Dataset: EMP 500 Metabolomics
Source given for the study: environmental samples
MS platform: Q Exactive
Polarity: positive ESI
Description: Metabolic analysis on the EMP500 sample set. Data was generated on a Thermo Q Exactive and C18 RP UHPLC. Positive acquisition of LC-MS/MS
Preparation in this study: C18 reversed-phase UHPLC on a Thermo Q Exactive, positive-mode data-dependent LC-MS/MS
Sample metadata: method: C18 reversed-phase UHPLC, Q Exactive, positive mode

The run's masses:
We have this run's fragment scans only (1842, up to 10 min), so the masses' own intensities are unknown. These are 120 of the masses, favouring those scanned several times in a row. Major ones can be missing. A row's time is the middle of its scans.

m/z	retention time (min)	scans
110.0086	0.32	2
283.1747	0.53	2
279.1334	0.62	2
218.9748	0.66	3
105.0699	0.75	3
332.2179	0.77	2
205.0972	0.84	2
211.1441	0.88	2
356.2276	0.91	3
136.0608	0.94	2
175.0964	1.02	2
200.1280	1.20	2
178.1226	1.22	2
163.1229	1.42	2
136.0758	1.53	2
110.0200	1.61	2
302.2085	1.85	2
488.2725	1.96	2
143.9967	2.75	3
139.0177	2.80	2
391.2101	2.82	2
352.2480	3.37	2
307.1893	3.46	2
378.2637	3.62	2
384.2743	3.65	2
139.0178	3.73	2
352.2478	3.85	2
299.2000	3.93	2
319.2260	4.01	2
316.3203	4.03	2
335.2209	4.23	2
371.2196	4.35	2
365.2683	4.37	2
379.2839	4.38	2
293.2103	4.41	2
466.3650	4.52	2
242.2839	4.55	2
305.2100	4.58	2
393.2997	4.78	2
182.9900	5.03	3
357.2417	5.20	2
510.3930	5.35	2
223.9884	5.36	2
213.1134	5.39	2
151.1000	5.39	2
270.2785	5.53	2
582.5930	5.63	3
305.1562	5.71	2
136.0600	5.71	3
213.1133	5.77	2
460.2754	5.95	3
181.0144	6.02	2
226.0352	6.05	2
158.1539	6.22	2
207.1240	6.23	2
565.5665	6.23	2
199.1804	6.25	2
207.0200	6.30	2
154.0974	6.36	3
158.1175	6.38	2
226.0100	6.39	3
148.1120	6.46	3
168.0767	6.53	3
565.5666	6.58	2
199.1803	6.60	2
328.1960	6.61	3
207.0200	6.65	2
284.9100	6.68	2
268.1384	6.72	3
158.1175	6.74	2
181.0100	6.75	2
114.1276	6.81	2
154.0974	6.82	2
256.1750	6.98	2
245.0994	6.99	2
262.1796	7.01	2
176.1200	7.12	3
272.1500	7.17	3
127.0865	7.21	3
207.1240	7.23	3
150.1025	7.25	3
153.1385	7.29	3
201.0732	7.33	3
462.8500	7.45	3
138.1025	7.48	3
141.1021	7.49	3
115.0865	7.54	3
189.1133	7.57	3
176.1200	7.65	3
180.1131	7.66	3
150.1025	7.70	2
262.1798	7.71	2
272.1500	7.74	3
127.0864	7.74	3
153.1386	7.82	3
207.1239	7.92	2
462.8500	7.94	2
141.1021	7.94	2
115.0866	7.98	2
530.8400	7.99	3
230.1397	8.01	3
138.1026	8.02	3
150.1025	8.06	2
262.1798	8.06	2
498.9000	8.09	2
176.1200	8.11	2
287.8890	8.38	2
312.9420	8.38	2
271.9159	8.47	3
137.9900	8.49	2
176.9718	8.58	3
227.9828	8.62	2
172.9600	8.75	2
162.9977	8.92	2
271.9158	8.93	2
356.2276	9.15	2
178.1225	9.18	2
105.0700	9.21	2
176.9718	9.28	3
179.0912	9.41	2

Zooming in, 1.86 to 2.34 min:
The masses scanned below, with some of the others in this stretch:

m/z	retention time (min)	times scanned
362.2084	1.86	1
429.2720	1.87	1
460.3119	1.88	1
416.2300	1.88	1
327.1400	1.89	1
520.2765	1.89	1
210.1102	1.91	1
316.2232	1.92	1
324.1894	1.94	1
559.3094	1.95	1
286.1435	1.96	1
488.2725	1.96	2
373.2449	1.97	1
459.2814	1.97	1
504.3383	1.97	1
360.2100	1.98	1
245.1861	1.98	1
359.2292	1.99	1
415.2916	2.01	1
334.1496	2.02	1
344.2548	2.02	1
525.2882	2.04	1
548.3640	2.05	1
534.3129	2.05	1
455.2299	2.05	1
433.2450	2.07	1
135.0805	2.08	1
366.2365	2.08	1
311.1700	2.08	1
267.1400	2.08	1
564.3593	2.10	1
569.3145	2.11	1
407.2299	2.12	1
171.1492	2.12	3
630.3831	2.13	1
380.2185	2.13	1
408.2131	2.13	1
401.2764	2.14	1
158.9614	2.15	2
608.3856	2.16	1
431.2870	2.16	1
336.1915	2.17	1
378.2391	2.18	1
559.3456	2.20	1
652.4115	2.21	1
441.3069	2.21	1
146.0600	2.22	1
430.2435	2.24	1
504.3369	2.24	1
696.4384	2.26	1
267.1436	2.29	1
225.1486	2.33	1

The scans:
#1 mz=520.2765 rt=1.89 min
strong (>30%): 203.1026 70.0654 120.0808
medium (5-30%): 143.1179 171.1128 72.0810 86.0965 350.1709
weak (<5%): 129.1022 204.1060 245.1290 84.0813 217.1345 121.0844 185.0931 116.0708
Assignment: Ion C25H38N5O7+, likely [M+H]+ of C25H37N5O7; structure open. (p = 1.00). Likely class: Polypeptides.
Possible structures for C25H37N5O7 [M+H]+ (probability):
- 14% CC(N)C(=O)NC(C(=O)NC(Cc1ccccc1)C(=O)N1CCCC1C(=O)NC(CO)C(=O)O)C(C)C (in silico)
- 86% something else
Peak assignments:
- 350.1709 C17H24N3O5+
- 203.1026 C8H15N2O4+
- 171.1128 C8H15N2O2+
- 143.1179 C7H15N2O+
- 129.1022 C6H13N2O+
- 120.0808 C8H10N+
- 86.0965 C5H12N+
- 72.0810 C4H10N+
- 70.0654 C4H8N+

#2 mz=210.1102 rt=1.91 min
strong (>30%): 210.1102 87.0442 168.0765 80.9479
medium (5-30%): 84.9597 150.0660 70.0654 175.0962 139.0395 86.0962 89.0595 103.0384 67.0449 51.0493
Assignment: Ion C9H17NNaO3+, likely [M+Na]+ of C9H17NO3; structure open. This ion alone may not settle the call. (p = 0.84).
Peak assignments:
- 210.1102 precursor
- 103.0384 C4H7O3+
- 89.0595 C4H9O2+
- 87.0442 C4H7O2+
- 86.0962 C5H12N+
- 70.0654 C4H8N+

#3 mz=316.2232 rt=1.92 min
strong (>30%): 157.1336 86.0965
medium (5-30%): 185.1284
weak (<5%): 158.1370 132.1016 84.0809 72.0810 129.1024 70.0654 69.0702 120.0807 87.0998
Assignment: Ion C15H30N3O4+, likely [M+H]+ of C15H29N3O4; structure open. (p = 1.00).
Possible structures for C15H29N3O4 [M+H]+ (probability):
- 8% Ala-Ile-Ile, CCC(C)C(NC(=O)C(NC(=O)C(C)N)C(C)CC)C(=O)O
- 6% Ala-Ile-Leu, CCC(C)C(NC(=O)C(C)N)C(=O)NC(CC(C)C)C(=O)O
- 5% Ala-Leu-Ile, CCC(C)C(NC(=O)C(CC(C)C)NC(=O)C(C)N)C(=O)O
- 3% Ala-Leu-Leu, CC(C)CC(NC(=O)C(CC(C)C)NC(=O)C(C)N)C(=O)O
- 78% something else
Peak assignments:
- 185.1284 C9H17N2O2+
- 157.1336 C8H17N2O+
- 86.0965 C5H12N+

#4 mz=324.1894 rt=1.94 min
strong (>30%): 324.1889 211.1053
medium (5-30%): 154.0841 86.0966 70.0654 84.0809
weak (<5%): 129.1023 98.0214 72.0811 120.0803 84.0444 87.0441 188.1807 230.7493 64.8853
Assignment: Ion C14H27N3NaO4+, likely [M+Na]+ of C14H27N3O4; structure open. (p = 0.97).
Peak assignments:
- 324.1889 precursor
- 211.1053 C8H16N2NaO3+
- 154.0841 C6H13NNaO2+
- 129.1023 C6H13N2O+
- 120.0803 C8H10N+
- 98.0214 C2H5NNaO2+
- 86.0966 C5H12N+
- 84.0809 C5H10N+
- 72.0811 C4H10N+
- 70.0654 C4H8N+

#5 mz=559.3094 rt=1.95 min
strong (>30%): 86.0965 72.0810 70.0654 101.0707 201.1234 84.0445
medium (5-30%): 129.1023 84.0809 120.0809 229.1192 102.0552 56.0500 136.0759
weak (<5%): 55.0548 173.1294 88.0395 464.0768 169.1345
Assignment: Tentative composition C24H43N6O9+. A better scan would help confirm this. (p = 0.70).
Peak assignments:
- 201.1234 C9H17N2O3+
- 173.1294 C8H17N2O2+
- 169.1345 C9H17N2O+
- 136.0759 C8H10NO+
- 129.1023 C6H13N2O+
- 120.0809 C8H10N+
- 102.0552 C4H8NO2+
- 101.0707 C4H9N2O+
- 88.0395 C3H6NO2+
- 86.0965 C5H12N+
- 84.0809 C5H10N+
- 84.0445 C4H6NO+
- 72.0810 C4H10N+
- 70.0654 C4H8N+
- 56.0500 C3H6N+
- 55.0548 C4H7+

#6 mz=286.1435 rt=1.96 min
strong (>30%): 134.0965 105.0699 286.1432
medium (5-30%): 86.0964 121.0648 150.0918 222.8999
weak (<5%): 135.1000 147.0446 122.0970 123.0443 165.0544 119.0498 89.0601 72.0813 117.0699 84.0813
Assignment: Tentatively 3-(4-hydroxyphenyl)-2-(2-phenylethylamino)propanoic acid, O=C(O)C(Cc1ccc(O)cc1)NCCc1ccccc1 (C17H19NO3, [M+H]+). (p = 0.53).
Possible structures for C17H19NO3 [M+H]+ (probability):
- 53% 3-(4-hydroxyphenyl)-2-(2-phenylethylamino)propanoic acid, O=C(O)C(Cc1ccc(O)cc1)NCCc1ccccc1
- 5% O=C(CCNCCc1ccccc1)c1ccc(O)c(O)c1 (in silico)
- 42% something else
Peak assignments:
- 286.1432 precursor
- 150.0918 C9H12NO+
- 134.0965 C9H12N+
- 121.0648 C8H9O+
- 105.0699 C8H9+
- 86.0964 C5H12N+

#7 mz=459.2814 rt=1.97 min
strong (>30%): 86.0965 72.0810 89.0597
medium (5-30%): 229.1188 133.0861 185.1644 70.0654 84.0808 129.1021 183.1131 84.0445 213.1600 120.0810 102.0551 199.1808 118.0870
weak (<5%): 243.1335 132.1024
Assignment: The ion is C21H39N4O7+. (p = 1.00).
Peak assignments:
- 243.1335 C11H19N2O4+
- 229.1188 C10H17N2O4+
- 213.1600 C11H21N2O2+
- 199.1808 C11H23N2O+
- 185.1644 C10H21N2O+
- 183.1131 C9H15N2O2+
- 133.0861 C6H13O3+
- 132.1024 C6H14NO2+
- 129.1021 C6H13N2O+
- 120.0810 C8H10N+
- 118.0870 C5H12NO2+
- 102.0551 C4H8NO2+
- 89.0597 C4H9O2+
- 86.0965 C5H12N+
- 84.0808 C5H10N+
- 84.0445 C4H6NO+
- 72.0810 C4H10N+
- 70.0654 C4H8N+

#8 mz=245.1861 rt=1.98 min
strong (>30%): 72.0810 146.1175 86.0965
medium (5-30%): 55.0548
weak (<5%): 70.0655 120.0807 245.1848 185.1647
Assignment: Ion C12H25N2O3+, likely [M+H]+ of C12H24N2O3; structure open. (p = 1.00). Likely class: Carboxylic acids and derivatives.
Peak assignments:
- 245.1848 precursor
- 146.1175 C7H16NO2+ (loss of C5H9NO)
- 120.0807 C8H10N+
- 86.0965 C5H12N+
- 72.0810 C4H10N+
- 70.0655 C4H8N+
- 55.0548 C4H7+

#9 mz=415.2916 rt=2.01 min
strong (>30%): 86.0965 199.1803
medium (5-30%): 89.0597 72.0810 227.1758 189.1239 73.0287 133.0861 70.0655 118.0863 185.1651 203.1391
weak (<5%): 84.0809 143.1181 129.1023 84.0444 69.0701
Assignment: Tentative composition C20H39N4O5+. (p = 0.51).
Peak assignments:
- 227.1758 C12H23N2O2+
- 203.1391 C9H19N2O3+
- 199.1803 C11H23N2O+
- 189.1239 C8H17N2O3+
- 185.1651 C10H21N2O+
- 143.1181 C7H15N2O+
- 118.0863 C5H12NO2+
- 86.0965 C5H12N+
- 84.0809 C5H10N+
- 73.0287 C3H5O2+
- 72.0810 C4H10N+
- 70.0655 C4H8N+

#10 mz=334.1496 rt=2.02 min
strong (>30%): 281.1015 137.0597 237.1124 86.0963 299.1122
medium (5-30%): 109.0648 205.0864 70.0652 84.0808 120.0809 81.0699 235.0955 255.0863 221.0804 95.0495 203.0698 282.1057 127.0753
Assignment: The ion is C14H24NO8+. (p = 0.98).
Peak assignments:
- 299.1122 C14H19O7+ (loss of H2O + NH3)
- 281.1015 C14H17O6+ (loss of 2 H2O + NH3)
- 255.0863 C12H15O6+
- 237.1124 C13H17O4+
- 235.0955 C13H15O4+
- 221.0804 C12H13O4+
- 205.0864 C12H13O3+
- 203.0698 C12H11O3+
- 137.0597 C8H9O2+
- 127.0753 C7H11O2+
- 109.0648 C7H9O+
- 95.0495 C6H7O+
- 81.0699 C6H9+

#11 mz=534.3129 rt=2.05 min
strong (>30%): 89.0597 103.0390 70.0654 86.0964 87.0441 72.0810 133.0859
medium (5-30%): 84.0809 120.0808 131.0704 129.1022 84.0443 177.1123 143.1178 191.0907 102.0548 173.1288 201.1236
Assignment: Tentative composition C22H48NO13+. (p = 0.54).
Peak assignments:
- 191.0907 C8H15O5+
- 177.1123 C8H17O4+
- 133.0859 C6H13O3+
- 131.0704 C6H11O3+
- 103.0390 C4H7O3+
- 89.0597 C4H9O2+
- 87.0441 C4H7O2+

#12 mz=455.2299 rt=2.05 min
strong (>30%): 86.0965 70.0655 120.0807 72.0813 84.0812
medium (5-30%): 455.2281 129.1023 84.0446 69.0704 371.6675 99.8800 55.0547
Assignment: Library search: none. Formula: undetermined. Small ions: 120.0807 C8H10N+, 86.0965 C5H12N+, 84.0812 C5H10N+, 84.0446 C4H6NO+, 72.0813 C4H10N+, 70.0655 C4H8N+, 69.0704 C5H9+, 55.0547 C4H7+. Commonly read as 120.0807 (phenylalanine immonium), 86.0965 (leucine or isoleucine immonium), 84.0812 (lysine or pipecolate immonium), though other structures fit.

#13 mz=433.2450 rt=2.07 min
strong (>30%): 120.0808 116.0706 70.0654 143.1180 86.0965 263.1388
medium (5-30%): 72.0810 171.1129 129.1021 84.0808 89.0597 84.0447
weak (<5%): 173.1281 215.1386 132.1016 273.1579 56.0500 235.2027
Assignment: Ion C22H33N4O5+, likely [M+H]+ of C22H32N4O5; structure open. (p = 0.98).
Possible structures for C22H32N4O5 [M+H]+ (probability):
- 7% CCC(C)C(NC(=O)CN)C(=O)NC(Cc1ccccc1)C(=O)N1CCCC1C(=O)O (in silico)
- 5% CC(C)CC(NC(=O)CN)C(=O)NC(Cc1ccccc1)C(=O)N1CCCC1C(=O)O (in silico)
- 88% something else
Peak assignments:
- 263.1388 C14H19N2O3+
- 171.1129 C8H15N2O2+
- 143.1180 C7H15N2O+
- 129.1021 C6H13N2O+
- 120.0808 C8H10N+
- 116.0706 C5H10NO2+
- 86.0965 C5H12N+
- 84.0808 C5H10N+
- 84.0447 C4H6NO+
- 72.0810 C4H10N+
- 70.0654 C4H8N+

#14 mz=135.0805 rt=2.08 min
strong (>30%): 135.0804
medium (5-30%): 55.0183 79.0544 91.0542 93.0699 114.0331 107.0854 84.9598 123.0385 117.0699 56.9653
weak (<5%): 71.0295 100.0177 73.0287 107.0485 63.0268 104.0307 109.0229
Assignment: The ion is C9H11O+. (p = 1.00).
Peak assignments:
- 135.0804 precursor
- 117.0699 C9H9+ (loss of H2O)
- 107.0854 C8H11+ (loss of CO)
- 107.0485 C7H7O+ (loss of C2H4)
- 93.0699 C7H9+ (loss of C2H2O)
- 91.0542 C7H7+ (loss of C2H4O)
- 79.0544 C6H7+ (loss of C3H4O)
- 55.0183 C3H3O+ (loss of C6H8)

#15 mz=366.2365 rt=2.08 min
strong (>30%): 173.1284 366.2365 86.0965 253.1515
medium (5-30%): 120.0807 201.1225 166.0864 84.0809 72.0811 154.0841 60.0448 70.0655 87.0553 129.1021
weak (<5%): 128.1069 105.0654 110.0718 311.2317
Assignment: Ion C17H33N3NaO4+, likely [M+Na]+ of C17H33N3O4; structure open. (p = 0.95).
Peak assignments:
- 366.2365 precursor
- 253.1515 C11H22N2NaO3+
- 201.1225 C9H17N2O3+
- 173.1284 C8H17N2O2+
- 166.0864 C9H12NO2+
- 154.0841 C6H13NNaO2+
- 129.1021 C6H13N2O+
- 128.1069 C7H14NO+
- 120.0807 C8H10N+
- 87.0553 C3H7N2O+
- 86.0965 C5H12N+
- 84.0809 C5H10N+
- 72.0811 C4H10N+
- 70.0655 C4H8N+
- 60.0448 C2H6NO+

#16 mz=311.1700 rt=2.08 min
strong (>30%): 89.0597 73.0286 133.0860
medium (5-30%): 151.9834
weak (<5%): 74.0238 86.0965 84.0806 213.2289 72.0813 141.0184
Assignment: Ion C13H27O8+, likely [M+H]+ of C13H26O8; structure open. (p = 0.96). Likely class: Carboxylic acids and derivatives.
Possible structures for C13H26O8 [M+H]+ (probability):
- 57% O=COCCOCCOCCOCCOCCOCCO
- 3% O=C(O)CCOCCOCCOCCOCCOCCO
- 40% something else
Peak assignments:
- 133.0860 C6H13O3+
- 89.0597 C4H9O2+
- 73.0286 C3H5O2+

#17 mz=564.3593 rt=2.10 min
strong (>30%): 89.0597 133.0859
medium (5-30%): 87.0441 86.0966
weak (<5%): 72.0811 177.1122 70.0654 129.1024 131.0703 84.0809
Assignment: The ion is C24H54NO13+. (p = 1.00). Likely class: Organooxygen compounds.
Peak assignments:
- 177.1122 C8H17O4+
- 133.0859 C6H13O3+
- 89.0597 C4H9O2+
- 87.0441 C4H7O2+

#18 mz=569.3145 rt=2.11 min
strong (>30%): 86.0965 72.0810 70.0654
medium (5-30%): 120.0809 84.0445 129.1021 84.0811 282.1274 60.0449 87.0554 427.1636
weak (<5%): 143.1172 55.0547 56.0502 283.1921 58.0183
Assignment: Ion C27H45N4O9+, likely [M+H]+ of C27H44N4O9; structure open. A better scan would help confirm this. (p = 0.77).
Peak assignments:
- 282.1274 C21H16N+
- 143.1172 C7H15N2O+
- 129.1021 C6H13N2O+
- 120.0809 C8H10N+
- 87.0554 C3H7N2O+
- 86.0965 C5H12N+
- 84.0811 C5H10N+
- 84.0445 C4H6NO+
- 72.0810 C4H10N+
- 70.0654 C4H8N+
- 60.0449 C2H6NO+
- 56.0502 C3H6N+
- 55.0547 C4H7+

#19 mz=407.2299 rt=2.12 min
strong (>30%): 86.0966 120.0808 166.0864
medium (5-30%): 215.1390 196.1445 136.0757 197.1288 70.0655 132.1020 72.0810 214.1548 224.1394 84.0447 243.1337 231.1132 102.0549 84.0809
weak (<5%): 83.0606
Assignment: [M+H]+ of C20H30N4O5; a weak lead is Gln-Leu-Phe, CC(C)CC(NC(=O)C(N)CCC(N)=O)C(=O)NC(Cc1ccccc1)C(=O)O or something close to it. (p = 0.52). Likely class: Polypeptides.
Peak assignments:
- 243.1337 C11H19N2O4+
- 231.1132 C13H15N2O2+
- 224.1394 C11H18N3O2+
- 215.1390 C10H19N2O3+
- 214.1548 C10H20N3O2+
- 197.1288 C10H17N2O2+
- 196.1445 C10H18N3O+
- 166.0864 C9H12NO2+
- 136.0757 C8H10NO+
- 132.1020 C6H14NO2+
- 120.0808 C8H10N+
- 102.0549 C4H8NO2+
- 86.0966 C5H12N+
- 84.0809 C5H10N+
- 84.0447 C4H6NO+
- 72.0810 C4H10N+
- 70.0655 C4H8N+

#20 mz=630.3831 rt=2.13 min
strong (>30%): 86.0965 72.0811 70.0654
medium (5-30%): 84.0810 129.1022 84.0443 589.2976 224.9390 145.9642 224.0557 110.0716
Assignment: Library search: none. Formula: undetermined. Small ions: 86.0965 C5H12N+, 84.0810 C5H10N+, 84.0443 C4H6NO+, 72.0811 C4H10N+, 70.0654 C4H8N+. Commonly read as 86.0965 (leucine or isoleucine immonium), 70.0654 (proline immonium), though other structures fit.

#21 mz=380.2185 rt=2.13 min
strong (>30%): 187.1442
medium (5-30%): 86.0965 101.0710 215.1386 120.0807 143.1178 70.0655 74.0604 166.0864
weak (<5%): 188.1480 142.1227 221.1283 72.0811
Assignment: Ion C19H30N3O5+, likely [M+H]+ of C19H29N3O5; structure open. (p = 1.00). Likely class: Polypeptides.
Possible structures for C19H29N3O5 [M+H]+ (probability):
- 44% Thr-Ile-Phe, CCC(C)C(NC(=O)C(N)C(C)O)C(=O)NC(Cc1ccccc1)C(=O)O
- 7% Thr-Leu-Phe, CC(C)CC(NC(=O)C(N)C(C)O)C(=O)NC(Cc1ccccc1)C(=O)O
- 49% something else
Peak assignments:
- 215.1386 C10H19N2O3+
- 187.1442 C9H19N2O2+
- 166.0864 C9H12NO2+
- 143.1178 C7H15N2O+
- 142.1227 C8H16NO+
- 120.0807 C8H10N+
- 101.0710 C4H9N2O+
- 86.0965 C5H12N+
- 74.0604 C3H8NO+
- 70.0655 C4H8N+

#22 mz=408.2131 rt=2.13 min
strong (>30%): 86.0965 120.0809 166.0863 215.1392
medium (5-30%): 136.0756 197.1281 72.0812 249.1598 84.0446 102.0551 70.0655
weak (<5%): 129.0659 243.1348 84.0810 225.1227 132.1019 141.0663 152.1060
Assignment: [M+H]+ of C20H29N3O6; a weak lead is Glu-Ile-Phe, CCC(C)C(NC(=O)C(N)CCC(=O)O)C(=O)NC(Cc1ccccc1)C(=O)O or something close to it. (p = 0.53). Likely class: Polypeptides.
Peak assignments:
- 249.1598 C14H21N2O2+
- 243.1348 C11H19N2O4+
- 215.1392 C10H19N2O3+
- 197.1281 C10H17N2O2+
- 166.0863 C9H12NO2+
- 136.0756 C8H10NO+
- 129.0659 C5H9N2O2+
- 120.0809 C8H10N+
- 102.0551 C4H8NO2+
- 86.0965 C5H12N+
- 84.0810 C5H10N+
- 84.0446 C4H6NO+
- 72.0812 C4H10N+
- 70.0655 C4H8N+

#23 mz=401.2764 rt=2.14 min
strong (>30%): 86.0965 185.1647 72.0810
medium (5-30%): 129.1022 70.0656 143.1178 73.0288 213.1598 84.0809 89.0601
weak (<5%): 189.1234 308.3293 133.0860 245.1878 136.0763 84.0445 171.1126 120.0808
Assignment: Ion C19H37N4O5+, likely [M+H]+ of C19H36N4O5; structure open. (p = 0.95). Likely class: Polypeptides.
Peak assignments:
- 213.1598 C11H21N2O2+
- 189.1234 C8H17N2O3+
- 185.1647 C10H21N2O+
- 143.1178 C7H15N2O+
- 129.1022 C6H13N2O+
- 86.0965 C5H12N+
- 84.0809 C5H10N+
- 73.0288 C3H5O2+
- 72.0810 C4H10N+
- 70.0656 C4H8N+

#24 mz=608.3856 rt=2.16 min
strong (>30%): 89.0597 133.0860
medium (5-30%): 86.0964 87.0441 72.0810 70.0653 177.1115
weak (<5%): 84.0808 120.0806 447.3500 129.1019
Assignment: [M+NH4]+ of C26H54O14, probably HO-PEG13-OH, OCCOCCOCCOCCOCCOCCOCCOCCOCCOCCOCCOCCOCCO. (p = 0.85). Likely class: Organooxygen compounds.
Possible structures for C26H54O14 [M+NH4]+ (probability):
- 85% HO-PEG13-OH, OCCOCCOCCOCCOCCOCCOCCOCCOCCOCCOCCOCCOCCO
- 15% something else
Peak assignments:
- 177.1115 C8H17O4+
- 133.0860 C6H13O3+
- 89.0597 C4H9O2+
- 87.0441 C4H7O2+

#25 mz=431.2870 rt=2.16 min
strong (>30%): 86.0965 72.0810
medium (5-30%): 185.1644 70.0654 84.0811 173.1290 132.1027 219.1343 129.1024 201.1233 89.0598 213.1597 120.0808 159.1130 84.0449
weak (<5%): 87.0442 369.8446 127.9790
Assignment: Ion C20H39N4O6+, likely [M+H]+ of C20H38N4O6; structure open. (p = 0.97). Likely class: Polypeptides.
Peak assignments:
- 219.1343 C9H19N2O4+
- 213.1597 C11H21N2O2+
- 201.1233 C9H17N2O3+
- 185.1644 C10H21N2O+
- 173.1290 C8H17N2O2+
- 159.1130 C7H15N2O2+
- 132.1027 C6H14NO2+
- 129.1024 C6H13N2O+
- 120.0808 C8H10N+
- 89.0598 C4H9O2+
- 87.0442 C4H7O2+
- 86.0965 C5H12N+
- 84.0811 C5H10N+
- 84.0449 C4H6NO+
- 72.0810 C4H10N+
- 70.0654 C4H8N+

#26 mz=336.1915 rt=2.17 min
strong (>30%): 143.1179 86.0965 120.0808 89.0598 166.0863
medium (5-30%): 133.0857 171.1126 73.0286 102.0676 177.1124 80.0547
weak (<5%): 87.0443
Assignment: [M+H]+ of C17H25N3O4; a weak lead is Gly-Leu-Phe, CC(C)CC(NC(=O)CN)C(=O)NC(Cc1ccccc1)C(=O)O or something close to it. (p = 0.51).
Possible structures for C17H25N3O4 [M+H]+ (probability):
- 23% Gly-Leu-Phe, CC(C)CC(NC(=O)CN)C(=O)NC(Cc1ccccc1)C(=O)O
- 5% Gly-Ile-Phe, CCC(C)C(NC(=O)CN)C(=O)NC(Cc1ccccc1)C(=O)O
- 3% Leu-Gly-Phe, CC(C)CC(N)C(=O)NCC(=O)NC(Cc1ccccc1)C(=O)O
- 69% something else
Peak assignments:
- 171.1126 C8H15N2O2+
- 166.0863 C9H12NO2+
- 143.1179 C7H15N2O+
- 120.0808 C8H10N+
- 87.0443 C4H7O2+
- 86.0965 C5H12N+
- 73.0286 C3H5O2+

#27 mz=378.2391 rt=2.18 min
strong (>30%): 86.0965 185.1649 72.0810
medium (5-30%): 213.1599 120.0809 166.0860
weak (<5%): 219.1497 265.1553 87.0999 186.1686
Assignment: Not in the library, but it fragments like Leucylvaline (CC(C)CC(N)C(=O)NC(C(=O)O)C(C)C) offset by +147.0684 = +C9H9NO. So [M+H]+ of C20H31N3O4. The link is tentative.
Peak assignments:
- 265.1553 C14H21N2O3+
- 219.1497 C13H19N2O+
- 185.1649 C10H21N2O+
- 86.0965 C5H12N+
- 72.0810 C4H10N+

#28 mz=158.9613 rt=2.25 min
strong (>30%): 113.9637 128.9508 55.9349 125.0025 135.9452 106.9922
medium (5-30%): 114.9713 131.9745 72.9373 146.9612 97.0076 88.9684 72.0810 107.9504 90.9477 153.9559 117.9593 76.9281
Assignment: Reads as salt cluster ion. (p = 0.80)

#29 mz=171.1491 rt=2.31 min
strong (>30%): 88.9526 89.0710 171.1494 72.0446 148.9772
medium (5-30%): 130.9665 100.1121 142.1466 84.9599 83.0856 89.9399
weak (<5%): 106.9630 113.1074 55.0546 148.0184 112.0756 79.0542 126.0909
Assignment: Ion C9H19N2O+, likely [M+H]+ of C9H18N2O; structure open.

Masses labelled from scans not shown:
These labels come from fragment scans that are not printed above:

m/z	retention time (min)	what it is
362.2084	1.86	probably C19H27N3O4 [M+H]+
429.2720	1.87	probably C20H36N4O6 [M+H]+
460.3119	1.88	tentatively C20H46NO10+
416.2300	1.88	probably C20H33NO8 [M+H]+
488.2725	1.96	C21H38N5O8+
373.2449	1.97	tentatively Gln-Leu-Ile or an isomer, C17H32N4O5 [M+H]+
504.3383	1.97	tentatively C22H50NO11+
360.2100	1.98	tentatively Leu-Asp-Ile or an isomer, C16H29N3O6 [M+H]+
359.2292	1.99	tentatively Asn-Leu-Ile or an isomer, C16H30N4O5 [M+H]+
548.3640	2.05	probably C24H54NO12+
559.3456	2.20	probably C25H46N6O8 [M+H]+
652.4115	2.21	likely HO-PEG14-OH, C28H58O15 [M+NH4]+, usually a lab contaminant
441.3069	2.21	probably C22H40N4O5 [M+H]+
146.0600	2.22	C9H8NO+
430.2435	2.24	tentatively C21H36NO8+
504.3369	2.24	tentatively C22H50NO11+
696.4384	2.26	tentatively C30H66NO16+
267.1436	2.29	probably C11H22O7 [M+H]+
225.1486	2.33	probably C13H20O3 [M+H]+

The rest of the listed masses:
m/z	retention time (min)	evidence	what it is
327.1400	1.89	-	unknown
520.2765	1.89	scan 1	probably C25H37N5O7 [M+H]+
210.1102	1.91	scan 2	probably C9H17NO3 [M+Na]+
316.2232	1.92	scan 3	probably C15H29N3O4 [M+H]+
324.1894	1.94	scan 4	probably C14H27N3O4 [M+Na]+
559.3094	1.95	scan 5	tentatively C24H43N6O9+
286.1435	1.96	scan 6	tentatively 3-(4-hydroxyphenyl)-2-(2-phenylethylamino)propanoic acid, C17H19NO3 [M+H]+
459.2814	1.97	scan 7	C21H39N4O7+
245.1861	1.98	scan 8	probably C12H24N2O3 [M+H]+
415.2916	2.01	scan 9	tentatively C20H39N4O5+
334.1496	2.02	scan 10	C14H24NO8+
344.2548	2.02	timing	probably [M+H]+ of the molecule that gives 366.2365 (C17H33N3O4)
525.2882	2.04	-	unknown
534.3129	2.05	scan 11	tentatively C22H48NO13+
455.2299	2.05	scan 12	unknown
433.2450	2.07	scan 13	probably C22H32N4O5 [M+H]+
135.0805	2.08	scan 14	C9H11O+
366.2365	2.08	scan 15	probably C17H33N3O4 [M+Na]+
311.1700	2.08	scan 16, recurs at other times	probably C13H26O8 [M+H]+ (perhaps background, or a peak's tail)
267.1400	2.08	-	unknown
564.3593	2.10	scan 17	C24H54NO13+
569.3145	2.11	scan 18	probably C27H44N4O9 [M+H]+
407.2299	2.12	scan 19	tentatively Gln-Leu-Phe or an isomer, C20H30N4O5 [M+H]+
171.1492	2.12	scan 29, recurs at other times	probably C9H18N2O [M+H]+ (perhaps background, or a peak's tail)
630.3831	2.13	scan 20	unknown
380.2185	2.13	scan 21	probably C19H29N3O5 [M+H]+
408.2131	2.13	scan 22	tentatively Glu-Ile-Phe or an isomer, C20H29N3O6 [M+H]+
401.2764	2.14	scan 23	probably C19H36N4O5 [M+H]+
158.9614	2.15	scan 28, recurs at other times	probably a salt cluster ion (perhaps background, or a peak's tail)
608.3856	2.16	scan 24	likely HO-PEG13-OH, C26H54O14 [M+NH4]+, usually a lab contaminant
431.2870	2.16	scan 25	probably C20H38N4O6 [M+H]+
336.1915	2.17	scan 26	tentatively Gly-Leu-Phe or an isomer, C17H25N3O4 [M+H]+
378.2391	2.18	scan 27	probably C20H31N3O4 [M+H]+

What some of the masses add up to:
- At 2.08 min, 2 masses probably come from one molecule, C17H33N3O4: 366.2365 [M+Na]+ and 344.2548 [M+H]+.